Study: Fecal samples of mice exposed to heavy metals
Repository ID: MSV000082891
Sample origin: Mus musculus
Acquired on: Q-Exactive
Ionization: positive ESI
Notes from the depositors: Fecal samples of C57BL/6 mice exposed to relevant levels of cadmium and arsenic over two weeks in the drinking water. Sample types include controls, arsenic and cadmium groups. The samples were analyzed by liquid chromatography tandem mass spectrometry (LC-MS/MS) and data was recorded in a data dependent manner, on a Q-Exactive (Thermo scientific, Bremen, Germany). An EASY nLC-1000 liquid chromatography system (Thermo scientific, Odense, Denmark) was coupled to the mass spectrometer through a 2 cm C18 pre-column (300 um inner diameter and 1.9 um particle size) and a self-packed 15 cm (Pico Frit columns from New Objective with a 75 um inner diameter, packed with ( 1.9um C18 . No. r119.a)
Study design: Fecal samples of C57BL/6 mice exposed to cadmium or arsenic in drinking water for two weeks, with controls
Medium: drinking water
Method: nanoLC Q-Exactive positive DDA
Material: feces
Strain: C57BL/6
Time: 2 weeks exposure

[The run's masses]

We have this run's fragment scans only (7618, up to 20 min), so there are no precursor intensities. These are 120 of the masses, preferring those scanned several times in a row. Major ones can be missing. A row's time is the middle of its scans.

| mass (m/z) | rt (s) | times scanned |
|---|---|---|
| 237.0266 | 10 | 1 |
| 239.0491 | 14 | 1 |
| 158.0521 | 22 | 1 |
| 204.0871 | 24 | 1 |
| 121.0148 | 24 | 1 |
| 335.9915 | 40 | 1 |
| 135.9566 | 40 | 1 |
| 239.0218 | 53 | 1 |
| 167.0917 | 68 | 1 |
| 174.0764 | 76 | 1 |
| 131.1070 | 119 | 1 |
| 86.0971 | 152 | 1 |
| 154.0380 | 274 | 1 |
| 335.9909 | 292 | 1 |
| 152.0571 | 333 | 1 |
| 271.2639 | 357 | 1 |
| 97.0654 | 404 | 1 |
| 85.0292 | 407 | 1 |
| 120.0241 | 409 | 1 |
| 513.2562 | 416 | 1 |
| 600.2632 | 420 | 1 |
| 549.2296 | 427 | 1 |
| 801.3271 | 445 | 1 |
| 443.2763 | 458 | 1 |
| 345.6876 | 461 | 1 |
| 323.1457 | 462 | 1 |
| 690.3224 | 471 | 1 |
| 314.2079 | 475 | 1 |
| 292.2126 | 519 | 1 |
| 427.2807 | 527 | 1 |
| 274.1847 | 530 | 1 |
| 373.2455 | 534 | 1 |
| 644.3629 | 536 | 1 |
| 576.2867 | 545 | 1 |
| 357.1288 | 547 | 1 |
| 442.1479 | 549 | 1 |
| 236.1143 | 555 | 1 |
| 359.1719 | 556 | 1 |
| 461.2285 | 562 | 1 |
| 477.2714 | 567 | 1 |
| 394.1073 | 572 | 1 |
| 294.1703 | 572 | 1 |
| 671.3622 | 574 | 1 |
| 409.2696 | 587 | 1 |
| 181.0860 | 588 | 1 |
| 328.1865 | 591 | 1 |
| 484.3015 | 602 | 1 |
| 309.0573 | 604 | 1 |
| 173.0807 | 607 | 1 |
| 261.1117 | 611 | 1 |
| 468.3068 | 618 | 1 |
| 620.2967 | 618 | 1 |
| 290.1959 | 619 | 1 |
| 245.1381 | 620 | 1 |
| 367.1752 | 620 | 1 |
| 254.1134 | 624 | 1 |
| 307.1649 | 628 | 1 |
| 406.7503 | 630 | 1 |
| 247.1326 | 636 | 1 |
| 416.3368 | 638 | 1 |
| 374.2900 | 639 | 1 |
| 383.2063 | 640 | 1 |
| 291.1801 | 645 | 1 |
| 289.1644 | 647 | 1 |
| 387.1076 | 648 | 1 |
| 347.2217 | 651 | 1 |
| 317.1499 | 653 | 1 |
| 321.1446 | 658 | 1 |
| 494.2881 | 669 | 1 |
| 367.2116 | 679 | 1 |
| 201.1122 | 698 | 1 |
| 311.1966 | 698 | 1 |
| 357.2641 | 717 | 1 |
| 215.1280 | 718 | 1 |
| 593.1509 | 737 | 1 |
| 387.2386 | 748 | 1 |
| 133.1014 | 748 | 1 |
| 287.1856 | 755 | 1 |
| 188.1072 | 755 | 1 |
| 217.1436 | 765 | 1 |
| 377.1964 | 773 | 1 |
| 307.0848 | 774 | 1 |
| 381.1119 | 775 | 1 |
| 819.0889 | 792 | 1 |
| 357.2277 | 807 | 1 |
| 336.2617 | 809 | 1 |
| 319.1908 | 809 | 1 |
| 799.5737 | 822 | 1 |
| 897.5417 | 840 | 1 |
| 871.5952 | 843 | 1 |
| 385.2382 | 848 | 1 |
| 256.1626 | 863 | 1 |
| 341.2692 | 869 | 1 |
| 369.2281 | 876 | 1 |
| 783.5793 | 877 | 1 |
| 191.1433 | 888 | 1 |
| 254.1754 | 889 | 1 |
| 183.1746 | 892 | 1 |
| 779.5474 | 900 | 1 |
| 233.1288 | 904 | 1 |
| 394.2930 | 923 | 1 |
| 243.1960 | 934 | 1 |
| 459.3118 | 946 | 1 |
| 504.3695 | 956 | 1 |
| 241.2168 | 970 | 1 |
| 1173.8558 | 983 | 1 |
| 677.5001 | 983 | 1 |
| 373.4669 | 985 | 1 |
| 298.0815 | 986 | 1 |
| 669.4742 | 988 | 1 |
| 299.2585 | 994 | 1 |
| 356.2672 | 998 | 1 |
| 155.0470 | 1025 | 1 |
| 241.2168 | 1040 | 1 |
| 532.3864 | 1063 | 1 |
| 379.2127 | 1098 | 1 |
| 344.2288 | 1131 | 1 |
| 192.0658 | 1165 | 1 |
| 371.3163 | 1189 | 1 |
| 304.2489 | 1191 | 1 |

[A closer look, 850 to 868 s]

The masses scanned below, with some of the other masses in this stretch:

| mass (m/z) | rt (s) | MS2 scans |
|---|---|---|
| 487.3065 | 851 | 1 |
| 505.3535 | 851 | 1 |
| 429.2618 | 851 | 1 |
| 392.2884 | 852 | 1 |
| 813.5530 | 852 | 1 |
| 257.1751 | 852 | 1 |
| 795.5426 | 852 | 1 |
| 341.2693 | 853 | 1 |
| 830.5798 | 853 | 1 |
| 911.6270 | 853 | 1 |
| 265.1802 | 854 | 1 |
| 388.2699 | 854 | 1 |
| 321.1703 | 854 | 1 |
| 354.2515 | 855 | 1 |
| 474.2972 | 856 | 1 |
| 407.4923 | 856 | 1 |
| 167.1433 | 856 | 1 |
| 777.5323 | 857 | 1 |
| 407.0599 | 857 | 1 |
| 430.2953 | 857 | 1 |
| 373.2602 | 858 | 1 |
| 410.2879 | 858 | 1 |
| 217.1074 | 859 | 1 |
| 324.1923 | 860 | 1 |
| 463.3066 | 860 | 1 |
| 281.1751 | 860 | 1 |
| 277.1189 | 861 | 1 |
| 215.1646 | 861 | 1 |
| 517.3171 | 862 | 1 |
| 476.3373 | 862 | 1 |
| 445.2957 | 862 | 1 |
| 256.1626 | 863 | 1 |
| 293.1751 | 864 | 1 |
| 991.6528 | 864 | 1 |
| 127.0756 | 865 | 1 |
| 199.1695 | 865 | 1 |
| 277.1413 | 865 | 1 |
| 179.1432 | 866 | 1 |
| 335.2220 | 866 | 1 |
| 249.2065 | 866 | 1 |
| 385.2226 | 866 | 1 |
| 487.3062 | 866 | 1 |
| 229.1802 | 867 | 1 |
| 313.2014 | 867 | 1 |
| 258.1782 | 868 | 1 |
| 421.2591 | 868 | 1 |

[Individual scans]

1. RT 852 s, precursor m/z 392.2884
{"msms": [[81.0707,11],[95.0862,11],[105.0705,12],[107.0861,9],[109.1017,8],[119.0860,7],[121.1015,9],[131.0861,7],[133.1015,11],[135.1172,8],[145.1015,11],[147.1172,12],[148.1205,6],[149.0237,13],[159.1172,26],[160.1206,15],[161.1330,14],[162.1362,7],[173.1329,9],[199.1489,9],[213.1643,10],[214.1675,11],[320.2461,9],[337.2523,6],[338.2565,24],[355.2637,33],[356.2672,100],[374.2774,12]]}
Composition C24H39O4+; not identified further. Class: Steroids and steroid derivatives. The selected precursor is its M+1 isotope peak.

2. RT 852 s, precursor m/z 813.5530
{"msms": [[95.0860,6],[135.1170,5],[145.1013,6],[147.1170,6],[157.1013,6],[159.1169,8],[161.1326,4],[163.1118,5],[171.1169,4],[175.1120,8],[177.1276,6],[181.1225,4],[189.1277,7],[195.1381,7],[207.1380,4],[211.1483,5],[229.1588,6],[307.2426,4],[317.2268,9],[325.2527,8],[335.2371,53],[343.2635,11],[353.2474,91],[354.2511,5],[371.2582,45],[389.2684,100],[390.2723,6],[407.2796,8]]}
Composition C48H77O10+; not identified further.

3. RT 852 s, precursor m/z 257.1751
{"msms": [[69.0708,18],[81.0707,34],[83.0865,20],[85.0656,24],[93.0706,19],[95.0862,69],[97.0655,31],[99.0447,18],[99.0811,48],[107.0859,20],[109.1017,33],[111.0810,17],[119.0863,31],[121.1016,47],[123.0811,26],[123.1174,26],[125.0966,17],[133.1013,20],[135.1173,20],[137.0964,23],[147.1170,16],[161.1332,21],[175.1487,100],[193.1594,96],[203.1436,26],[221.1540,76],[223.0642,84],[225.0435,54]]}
Likely formula C14H24O4 ([M+H]+, ion C14H25O4+).
Fragment ions:
- 69.0708 = C5H9+
- 81.0707 = C6H9+
- 83.0865 = C6H11+
- 85.0656 = C5H9O+
- 93.0706 = C7H9+
- 95.0862 = C7H11+
- 97.0655 = C6H9O+
- 99.0447 = C5H7O2+
- 99.0811 = C6H11O+
- 107.0859 = C8H11+
- 109.1017 = C8H13+
- 111.0810 = C7H11O+
- 119.0863 = C9H11+
- 121.1016 = C9H13+
- 123.0811 = C8H11O+
- 123.1174 = C9H15+
- 125.0966 = C8H13O+
- 133.1013 = C10H13+
- 135.1173 = C10H15+
- 137.0964 = C9H13O+
- 147.1170 = C11H15+
- 161.1332 = C12H17+
- 175.1487 = C13H19+
- 193.1594 = C13H21O+ (loss of CH2O2 + H2O)
- 203.1436 = C14H19O+ (loss of 3 H2O)
- 221.1540 = C14H21O2+ (loss of 2 H2O)

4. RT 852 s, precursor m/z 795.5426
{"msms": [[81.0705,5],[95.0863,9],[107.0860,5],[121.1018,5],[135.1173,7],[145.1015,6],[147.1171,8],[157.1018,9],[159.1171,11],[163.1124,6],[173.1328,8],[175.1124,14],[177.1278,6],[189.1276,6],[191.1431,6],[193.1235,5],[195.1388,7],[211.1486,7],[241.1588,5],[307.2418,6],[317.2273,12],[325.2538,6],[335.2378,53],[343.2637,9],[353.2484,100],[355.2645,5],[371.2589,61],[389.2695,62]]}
Ion formula probably C48H75O9+. Another ion of the same compound would help confirm this.
Fragment ions:
- 81.0705 = C6H9+
- 95.0863 = C7H11+
- 107.0860 = C8H11+
- 121.1018 = C9H13+
- 135.1173 = C10H15+
- 145.1015 = C11H13+
- 147.1171 = C11H15+
- 157.1018 = C12H13+
- 159.1171 = C12H15+
- 163.1124 = C11H15O+
- 173.1328 = C13H17+
- 175.1124 = C12H15O+
- 177.1278 = C12H17O+
- 189.1276 = C13H17O+
- 191.1431 = C13H19O+
- 193.1235 = C12H17O2+
- 195.1388 = C12H19O2+
- 211.1486 = C16H19+
- 241.1588 = C17H21O+
- 317.2273 = C24H29+
- 325.2538 = C23H33O+
- 335.2378 = C24H31O+
- 343.2637 = C23H35O2+
- 353.2484 = C24H33O2+
- 355.2645 = C24H35O2+
- 371.2589 = C24H35O3+
- 389.2695 = C24H37O4+

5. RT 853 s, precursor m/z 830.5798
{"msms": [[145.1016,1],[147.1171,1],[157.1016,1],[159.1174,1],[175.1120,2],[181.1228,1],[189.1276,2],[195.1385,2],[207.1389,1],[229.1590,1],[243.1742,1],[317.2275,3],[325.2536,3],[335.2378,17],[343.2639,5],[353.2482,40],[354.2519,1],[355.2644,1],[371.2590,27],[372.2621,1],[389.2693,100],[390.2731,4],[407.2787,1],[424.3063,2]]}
Ion formula probably C48H80NO10+. Another ion of the same compound would help confirm this.
Fragment ions:
- 335.2378 = C24H31O+
- 343.2639 = C23H35O2+
- 353.2482 = C24H33O2+
- 371.2590 = C24H35O3+
- 389.2693 = C24H37O4+

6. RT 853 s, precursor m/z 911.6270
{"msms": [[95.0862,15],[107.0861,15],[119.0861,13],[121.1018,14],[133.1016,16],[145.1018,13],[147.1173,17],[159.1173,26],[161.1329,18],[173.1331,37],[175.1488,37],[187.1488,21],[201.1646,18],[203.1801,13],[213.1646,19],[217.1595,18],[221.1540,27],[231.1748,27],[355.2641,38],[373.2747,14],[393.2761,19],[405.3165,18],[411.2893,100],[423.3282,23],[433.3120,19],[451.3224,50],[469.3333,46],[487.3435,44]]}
Fragments with one fitting formula: 173.1331 C13H17+, 161.1329 C12H17+, 159.1173 C12H15+, 147.1173 C11H15+, 145.1018 C11H13+, 133.1016 C10H13+, 121.1018 C9H13+, 119.0861 C9H11+, 107.0861 C8H11+, 95.0862 C7H11+.

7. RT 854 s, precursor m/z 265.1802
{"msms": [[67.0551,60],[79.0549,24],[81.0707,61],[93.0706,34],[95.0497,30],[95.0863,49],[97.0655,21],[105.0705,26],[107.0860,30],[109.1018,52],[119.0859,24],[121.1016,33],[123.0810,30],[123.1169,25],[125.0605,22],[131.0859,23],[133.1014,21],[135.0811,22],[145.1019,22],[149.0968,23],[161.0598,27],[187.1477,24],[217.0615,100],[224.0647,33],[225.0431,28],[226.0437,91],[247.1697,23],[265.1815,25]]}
Composition C16H25O3+; not identified further.
Fragment ions:
- 67.0551 = C5H7+
- 79.0549 = C6H7+
- 81.0707 = C6H9+
- 93.0706 = C7H9+
- 95.0497 = C6H7O+
- 95.0863 = C7H11+
- 97.0655 = C6H9O+
- 105.0705 = C8H9+
- 107.0860 = C8H11+
- 109.1018 = C8H13+
- 119.0859 = C9H11+
- 121.1016 = C9H13+
- 123.0810 = C8H11O+
- 123.1169 = C9H15+
- 125.0605 = C7H9O2+
- 131.0859 = C10H11+
- 133.1014 = C10H13+
- 135.0811 = C9H11O+
- 145.1019 = C11H13+
- 149.0968 = C10H13O+
- 247.1697 = C16H23O2+ (loss of H2O)
- 265.1815 = C16H25O3+ (precursor)

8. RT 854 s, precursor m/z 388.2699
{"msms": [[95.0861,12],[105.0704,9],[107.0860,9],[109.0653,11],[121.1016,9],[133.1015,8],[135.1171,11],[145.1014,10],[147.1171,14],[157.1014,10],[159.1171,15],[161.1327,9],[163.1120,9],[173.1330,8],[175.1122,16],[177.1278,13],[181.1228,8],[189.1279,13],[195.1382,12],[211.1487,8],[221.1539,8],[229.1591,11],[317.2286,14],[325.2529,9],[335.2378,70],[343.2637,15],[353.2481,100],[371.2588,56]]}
Composition C20H38NO6+; not identified further. Another ion of the same compound would help confirm this. Much of the strong signal is not assigned to this ion.

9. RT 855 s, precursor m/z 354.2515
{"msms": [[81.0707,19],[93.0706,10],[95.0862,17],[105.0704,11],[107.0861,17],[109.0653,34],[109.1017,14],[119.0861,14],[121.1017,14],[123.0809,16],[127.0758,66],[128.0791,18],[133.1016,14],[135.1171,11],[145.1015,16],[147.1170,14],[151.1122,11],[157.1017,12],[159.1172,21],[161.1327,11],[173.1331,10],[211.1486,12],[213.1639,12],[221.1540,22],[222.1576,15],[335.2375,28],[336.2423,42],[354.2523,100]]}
Composition C24H33O2+; not identified further. The selected precursor is its M+1 isotope peak.

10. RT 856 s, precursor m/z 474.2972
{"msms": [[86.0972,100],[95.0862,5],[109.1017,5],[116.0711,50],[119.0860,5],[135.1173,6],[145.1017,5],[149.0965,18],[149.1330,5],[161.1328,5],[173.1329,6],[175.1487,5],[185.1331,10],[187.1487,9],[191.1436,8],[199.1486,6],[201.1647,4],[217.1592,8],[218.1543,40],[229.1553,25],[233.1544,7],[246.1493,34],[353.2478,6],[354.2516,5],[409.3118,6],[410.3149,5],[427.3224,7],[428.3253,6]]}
Likely formula C26H39N3O5 ([M+H]+, ion C26H40N3O5+). Class: Carboxylic acids and derivatives. This scan alone may not settle the call.
Fragment ions:
- 86.0972 = C5H12N+
- 95.0862 = C7H11+
- 109.1017 = C8H13+
- 116.0711 = C5H10NO2+
- 119.0860 = C9H11+
- 135.1173 = C10H15+
- 145.1017 = C11H13+
- 149.0965 = C10H13O+
- 149.1330 = C11H17+
- 161.1328 = C12H17+
- 173.1329 = C13H17+
- 175.1487 = C13H19+
- 185.1331 = C14H17+
- 187.1487 = C14H19+
- 191.1436 = C13H19O+
- 199.1486 = C15H19+
- 201.1647 = C15H21+
- 217.1592 = C15H21O+
- 218.1543 = C14H20NO+
- 229.1553 = C11H21N2O3+
- 233.1544 = C15H21O2+
- 246.1493 = C15H20NO2+

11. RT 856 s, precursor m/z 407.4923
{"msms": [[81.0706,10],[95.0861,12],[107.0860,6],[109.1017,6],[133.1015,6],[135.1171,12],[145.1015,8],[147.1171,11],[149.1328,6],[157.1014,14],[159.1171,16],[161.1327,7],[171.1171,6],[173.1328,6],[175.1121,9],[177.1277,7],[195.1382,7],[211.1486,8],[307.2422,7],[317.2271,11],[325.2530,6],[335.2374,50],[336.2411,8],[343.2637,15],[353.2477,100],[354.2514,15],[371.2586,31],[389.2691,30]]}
Fragments with one fitting formula: 173.1328 C13H17+, 171.1171 C13H15+, 161.1327 C12H17+, 159.1171 C12H15+, 157.1014 C12H13+, 149.1328 C11H17+, 147.1171 C11H15+, 145.1015 C11H13+, 135.1171 C10H15+, 133.1015 C10H13+, 109.1017 C8H13+, 107.0860 C8H11+, 95.0861 C7H11+, 81.0706 C6H9+.

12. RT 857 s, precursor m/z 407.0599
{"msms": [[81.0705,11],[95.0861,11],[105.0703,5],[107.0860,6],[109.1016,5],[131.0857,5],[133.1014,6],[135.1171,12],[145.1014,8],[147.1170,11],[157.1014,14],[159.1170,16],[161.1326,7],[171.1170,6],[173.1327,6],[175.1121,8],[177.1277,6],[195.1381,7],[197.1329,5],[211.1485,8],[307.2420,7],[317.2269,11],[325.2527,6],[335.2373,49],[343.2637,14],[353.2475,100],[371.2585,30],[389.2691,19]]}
Fragments with one fitting formula: 173.1327 C13H17+, 171.1170 C13H15+, 161.1326 C12H17+, 159.1170 C12H15+, 157.1014 C12H13+, 147.1170 C11H15+, 145.1014 C11H13+, 135.1171 C10H15+, 133.1014 C10H13+, 131.0857 C10H11+, 109.1016 C8H13+, 107.0860 C8H11+, 105.0703 C8H9+, 95.0861 C7H11+, 81.0705 C6H9+.

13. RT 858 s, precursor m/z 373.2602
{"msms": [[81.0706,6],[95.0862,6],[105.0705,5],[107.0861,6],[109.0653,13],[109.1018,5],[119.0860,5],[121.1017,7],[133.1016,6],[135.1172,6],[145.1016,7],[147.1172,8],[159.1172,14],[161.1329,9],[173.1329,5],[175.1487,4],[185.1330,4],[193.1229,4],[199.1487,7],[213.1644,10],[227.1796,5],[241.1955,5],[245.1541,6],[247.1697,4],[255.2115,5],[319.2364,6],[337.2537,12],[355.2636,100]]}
Ion formula probably C20H37O6+. This scan alone may not settle the call. Much of the strong signal is not assigned to this ion.

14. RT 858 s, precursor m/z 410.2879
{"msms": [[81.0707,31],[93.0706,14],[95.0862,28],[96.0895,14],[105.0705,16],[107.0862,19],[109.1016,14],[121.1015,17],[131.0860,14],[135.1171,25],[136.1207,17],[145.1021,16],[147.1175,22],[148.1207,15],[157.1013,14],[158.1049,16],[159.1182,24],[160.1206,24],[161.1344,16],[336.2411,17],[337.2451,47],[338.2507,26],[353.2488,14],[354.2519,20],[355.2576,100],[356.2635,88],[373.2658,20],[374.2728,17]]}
Fragments with one fitting formula: 159.1182 C12H15+, 157.1013 C12H13+, 147.1175 C11H15+, 145.1021 C11H13+, 135.1171 C10H15+, 131.0860 C10H11+, 121.1015 C9H13+, 109.1016 C8H13+, 107.0862 C8H11+, 105.0705 C8H9+, 95.0862 C7H11+, 93.0706 C7H9+, 81.0707 C6H9+.

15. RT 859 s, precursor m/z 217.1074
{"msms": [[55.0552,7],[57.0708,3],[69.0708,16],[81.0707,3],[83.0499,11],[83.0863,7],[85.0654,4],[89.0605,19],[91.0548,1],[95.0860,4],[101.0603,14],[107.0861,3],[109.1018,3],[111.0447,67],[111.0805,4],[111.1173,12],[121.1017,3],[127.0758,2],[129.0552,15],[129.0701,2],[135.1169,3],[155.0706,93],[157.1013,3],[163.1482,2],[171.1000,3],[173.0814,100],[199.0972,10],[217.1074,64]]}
Tentatively Lactone G (AA-DEG), O=C1CCCCC(=O)OCCOCCO1 (C10H16O5, [M+H]+).
Fragment ions:
- 55.0552 = C4H7+
- 69.0708 = C5H9+
- 83.0499 = C5H7O+
- 83.0863 = C6H11+
- 85.0654 = C5H9O+
- 89.0605 = C4H9O2+
- 101.0603 = C5H9O2+
- 111.0447 = C6H7O2+
- 111.0805 = C7H11O+
- 111.1173 = C8H15+
- 129.0552 = C6H9O3+ (loss of C4H8O2)
- 155.0706 = C8H11O3+ (loss of C2H6O2)
- 173.0814 = C8H13O4+ (loss of C2H4O)
- 199.0972 = C10H15O4+ (loss of H2O)
- 217.1074 = C10H17O5+ (precursor)
Candidates for C10H16O5 [M+H]+, with the chance of each:
- Lactone G (AA-DEG), O=C1CCCCC(=O)OCCOCCO1: 60%
- none of these: 40%

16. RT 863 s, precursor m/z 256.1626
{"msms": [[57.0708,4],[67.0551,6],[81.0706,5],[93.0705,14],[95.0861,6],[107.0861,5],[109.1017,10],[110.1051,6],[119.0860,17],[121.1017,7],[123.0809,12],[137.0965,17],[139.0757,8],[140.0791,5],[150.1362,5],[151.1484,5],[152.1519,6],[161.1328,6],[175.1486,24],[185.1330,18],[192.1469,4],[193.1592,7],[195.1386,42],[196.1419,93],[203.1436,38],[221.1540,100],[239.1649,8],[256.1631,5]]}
Composition C14H23O4+; not identified further. The selected precursor is its M+1 isotope peak.

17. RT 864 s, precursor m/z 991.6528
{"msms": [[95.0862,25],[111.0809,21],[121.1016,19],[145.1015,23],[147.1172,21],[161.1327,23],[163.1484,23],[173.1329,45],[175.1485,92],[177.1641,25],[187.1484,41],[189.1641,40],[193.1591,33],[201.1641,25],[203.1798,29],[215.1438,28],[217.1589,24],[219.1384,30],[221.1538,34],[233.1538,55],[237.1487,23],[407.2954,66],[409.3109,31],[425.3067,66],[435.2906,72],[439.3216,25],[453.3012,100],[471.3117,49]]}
Fragments with one fitting formula: 173.1329 C13H17+, 163.1484 C12H19+, 161.1327 C12H17+, 147.1172 C11H15+, 145.1015 C11H13+, 121.1016 C9H13+, 111.0809 C7H11O+, 95.0862 C7H11+.

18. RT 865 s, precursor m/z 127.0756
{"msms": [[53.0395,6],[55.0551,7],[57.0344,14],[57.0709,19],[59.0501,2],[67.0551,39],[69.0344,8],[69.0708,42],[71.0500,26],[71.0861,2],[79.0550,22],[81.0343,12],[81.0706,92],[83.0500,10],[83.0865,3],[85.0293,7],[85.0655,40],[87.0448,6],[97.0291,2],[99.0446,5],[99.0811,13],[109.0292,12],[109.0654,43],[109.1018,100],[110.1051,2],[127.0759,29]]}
Likely formula C7H10O2 ([M+H]+, ion C7H11O2+).
Fragment ions:
- 53.0395 = C4H5+ (loss of C3H6O2)
- 55.0551 = C4H7+ (loss of C3H4O2)
- 57.0344 = C3H5O+ (loss of C4H6O)
- 57.0709 = C4H9+ (loss of C3H2O2)
- 67.0551 = C5H7+ (loss of C2H4O2)
- 69.0344 = C4H5O+ (loss of C3H6O)
- 69.0708 = C5H9+ (loss of C2H2O2)
- 71.0500 = C4H7O+ (loss of C3H4O)
- 79.0550 = C6H7+ (loss of CH4O2)
- 81.0343 = C5H5O+ (loss of C2H6O)
- 81.0706 = C6H9+ (loss of CH2O2)
- 83.0500 = C5H7O+ (loss of C2H4O)
- 85.0293 = C4H5O2+ (loss of C3H6)
- 85.0655 = C5H9O+ (loss of C2H2O)
- 87.0448 = C4H7O2+ (loss of C3H4)
- 99.0446 = C5H7O2+ (loss of C2H4)
- 99.0811 = C6H11O+ (loss of CO)
- 109.0654 = C7H9O+ (loss of H2O)
- 127.0759 = C7H11O2+ (precursor)

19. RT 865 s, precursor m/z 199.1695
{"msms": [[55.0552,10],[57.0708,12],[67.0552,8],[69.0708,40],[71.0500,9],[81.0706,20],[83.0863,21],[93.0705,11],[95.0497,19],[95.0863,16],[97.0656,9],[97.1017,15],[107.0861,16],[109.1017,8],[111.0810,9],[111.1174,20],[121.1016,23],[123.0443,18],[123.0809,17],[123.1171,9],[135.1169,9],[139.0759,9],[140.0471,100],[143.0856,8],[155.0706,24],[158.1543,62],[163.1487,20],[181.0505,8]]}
Likely formula C12H22O2 ([M+H]+, ion C12H23O2+).
Fragment ions:
- 55.0552 = C4H7+
- 57.0708 = C4H9+
- 67.0552 = C5H7+
- 69.0708 = C5H9+
- 71.0500 = C4H7O+
- 81.0706 = C6H9+
- 83.0863 = C6H11+
- 93.0705 = C7H9+
- 95.0497 = C6H7O+
- 95.0863 = C7H11+
- 97.0656 = C6H9O+
- 97.1017 = C7H13+
- 107.0861 = C8H11+
- 109.1017 = C8H13+ (loss of C4H10O2)
- 111.0810 = C7H11O+ (loss of C5H12O)
- 111.1174 = C8H15+ (loss of C4H8O2)
- 121.1016 = C9H13+
- 123.1171 = C9H15+ (loss of C3H8O2)
- 135.1169 = C10H15+
- 163.1487 = C12H19+ (loss of 2 H2O)

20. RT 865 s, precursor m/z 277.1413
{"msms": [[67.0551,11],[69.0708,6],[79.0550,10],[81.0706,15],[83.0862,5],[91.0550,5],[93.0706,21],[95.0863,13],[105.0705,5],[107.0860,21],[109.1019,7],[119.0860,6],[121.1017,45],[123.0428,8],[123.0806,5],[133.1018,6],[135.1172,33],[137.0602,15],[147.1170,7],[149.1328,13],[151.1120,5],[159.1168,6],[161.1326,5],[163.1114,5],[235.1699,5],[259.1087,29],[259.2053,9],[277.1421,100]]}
Likely formula C14H22O4 ([M+Na]+, ion C14H22NaO4+).
Fragment ions:
- 67.0551 = C5H7+
- 69.0708 = C5H9+
- 79.0550 = C6H7+
- 81.0706 = C6H9+
- 83.0862 = C6H11+
- 91.0550 = C7H7+
- 93.0706 = C7H9+
- 95.0863 = C7H11+
- 105.0705 = C8H9+
- 107.0860 = C8H11+
- 109.1019 = C8H13+
- 119.0860 = C9H11+
- 121.1017 = C9H13+
- 123.0428 = C5H8NaO2+
- 123.0806 = C8H11O+
- 133.1018 = C10H13+
- 135.1172 = C10H15+
- 137.0602 = C8H9O2+
- 147.1170 = C11H15+
- 149.1328 = C11H17+
- 151.1120 = C10H15O+
- 159.1168 = C12H15+
- 161.1326 = C12H17+
- 277.1421 = C14H22NaO4+ (precursor)

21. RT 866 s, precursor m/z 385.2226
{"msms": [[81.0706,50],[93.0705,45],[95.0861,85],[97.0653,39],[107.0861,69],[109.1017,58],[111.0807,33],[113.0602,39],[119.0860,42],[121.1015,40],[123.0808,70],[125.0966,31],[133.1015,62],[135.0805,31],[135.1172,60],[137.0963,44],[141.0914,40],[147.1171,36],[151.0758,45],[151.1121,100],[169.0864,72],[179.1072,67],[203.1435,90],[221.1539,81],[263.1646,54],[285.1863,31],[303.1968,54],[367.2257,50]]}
Likely formula C20H32O7 ([M+H]+, ion C20H33O7+).
Fragment ions:
- 81.0706 = C6H9+
- 93.0705 = C7H9+
- 95.0861 = C7H11+
- 97.0653 = C6H9O+
- 107.0861 = C8H11+
- 109.1017 = C8H13+
- 111.0807 = C7H11O+
- 113.0602 = C6H9O2+
- 119.0860 = C9H11+
- 121.1015 = C9H13+
- 123.0808 = C8H11O+
- 125.0966 = C8H13O+
- 133.1015 = C10H13+
- 135.0805 = C9H11O+
- 135.1172 = C10H15+
- 137.0963 = C9H13O+
- 141.0914 = C8H13O2+
- 147.1171 = C11H15+
- 151.0758 = C9H11O2+
- 151.1121 = C10H15O+
- 169.0864 = C9H13O3+
- 179.1072 = C11H15O2+
- 203.1435 = C14H19O+
- 221.1539 = C14H21O2+
- 263.1646 = C16H23O3+
- 285.1863 = C19H25O2+
- 303.1968 = C19H27O3+

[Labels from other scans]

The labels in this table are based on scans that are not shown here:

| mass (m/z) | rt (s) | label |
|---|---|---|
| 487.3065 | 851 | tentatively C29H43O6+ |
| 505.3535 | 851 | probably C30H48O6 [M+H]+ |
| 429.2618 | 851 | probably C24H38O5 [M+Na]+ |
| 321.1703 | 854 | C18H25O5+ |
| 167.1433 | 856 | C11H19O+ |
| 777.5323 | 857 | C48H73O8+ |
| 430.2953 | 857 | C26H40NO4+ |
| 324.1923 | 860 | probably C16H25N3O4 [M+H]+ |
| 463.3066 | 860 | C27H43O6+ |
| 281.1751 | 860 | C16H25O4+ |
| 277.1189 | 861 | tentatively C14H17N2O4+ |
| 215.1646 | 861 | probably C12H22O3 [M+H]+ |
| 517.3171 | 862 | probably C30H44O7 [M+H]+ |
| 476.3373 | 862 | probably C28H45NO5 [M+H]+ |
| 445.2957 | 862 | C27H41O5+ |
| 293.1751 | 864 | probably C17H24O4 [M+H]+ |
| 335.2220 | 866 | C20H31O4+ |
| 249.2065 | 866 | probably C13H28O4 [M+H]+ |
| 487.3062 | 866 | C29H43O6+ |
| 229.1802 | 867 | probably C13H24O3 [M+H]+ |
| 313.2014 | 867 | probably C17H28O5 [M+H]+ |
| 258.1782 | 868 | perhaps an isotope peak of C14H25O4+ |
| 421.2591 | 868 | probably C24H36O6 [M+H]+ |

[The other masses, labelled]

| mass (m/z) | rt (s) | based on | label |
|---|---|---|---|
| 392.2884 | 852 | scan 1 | perhaps an isotope peak of C24H39O4+ |
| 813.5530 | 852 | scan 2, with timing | probably [2M+H]+ of the molecule that gives 429.2618 (C24H38O5) |
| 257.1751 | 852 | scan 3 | probably C14H24O4 [M+H]+ |
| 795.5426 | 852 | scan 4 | tentatively C48H75O9+ |
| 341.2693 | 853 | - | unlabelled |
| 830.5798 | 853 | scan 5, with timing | probably [2M+NH4]+ of the molecule that gives 429.2618 (C24H38O5) |
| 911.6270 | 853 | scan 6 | unlabelled |
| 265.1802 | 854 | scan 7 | C16H25O3+ |
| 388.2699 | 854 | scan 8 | probably C20H38NO6+ (the spectrum may be mixed) |
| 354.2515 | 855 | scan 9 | perhaps an isotope peak of C24H33O2+ |
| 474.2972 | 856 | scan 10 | probably C26H39N3O5 [M+H]+ |
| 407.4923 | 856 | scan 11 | unlabelled |
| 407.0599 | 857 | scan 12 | unlabelled |
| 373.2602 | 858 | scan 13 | tentatively C20H37O6+ (the spectrum may be mixed) |
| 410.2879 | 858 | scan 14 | unlabelled |
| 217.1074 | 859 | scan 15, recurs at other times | tentatively Lactone G (AA-DEG), C10H16O5 [M+H]+, usually a lab contaminant (perhaps background, or a peak's tail) |
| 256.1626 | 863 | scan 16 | perhaps an isotope peak of C14H23O4+ |
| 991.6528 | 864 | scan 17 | unlabelled |
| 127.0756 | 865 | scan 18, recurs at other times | probably C7H10O2 [M+H]+ (perhaps background, or a peak's tail) |
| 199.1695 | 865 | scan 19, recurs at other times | probably C12H22O2 [M+H]+ (perhaps background, or a peak's tail) |
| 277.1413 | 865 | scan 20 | probably C14H22O4 [M+Na]+ |
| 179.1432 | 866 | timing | probably [M+H-2H2O]+ of the molecule that gives 215.1646 (C12H22O3) |
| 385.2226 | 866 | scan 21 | probably C20H32O7 [M+H]+ |

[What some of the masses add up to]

- At 851 s, 3 masses probably come from one molecule, C24H38O5: 429.2618 [M+Na]+, 813.5530 [2M+H]+ and 830.5798 [2M+NH4]+.
- At 861 s, 2 masses probably come from one molecule, C12H22O3: 215.1646 [M+H]+ and 179.1432 [M+H-2H2O]+.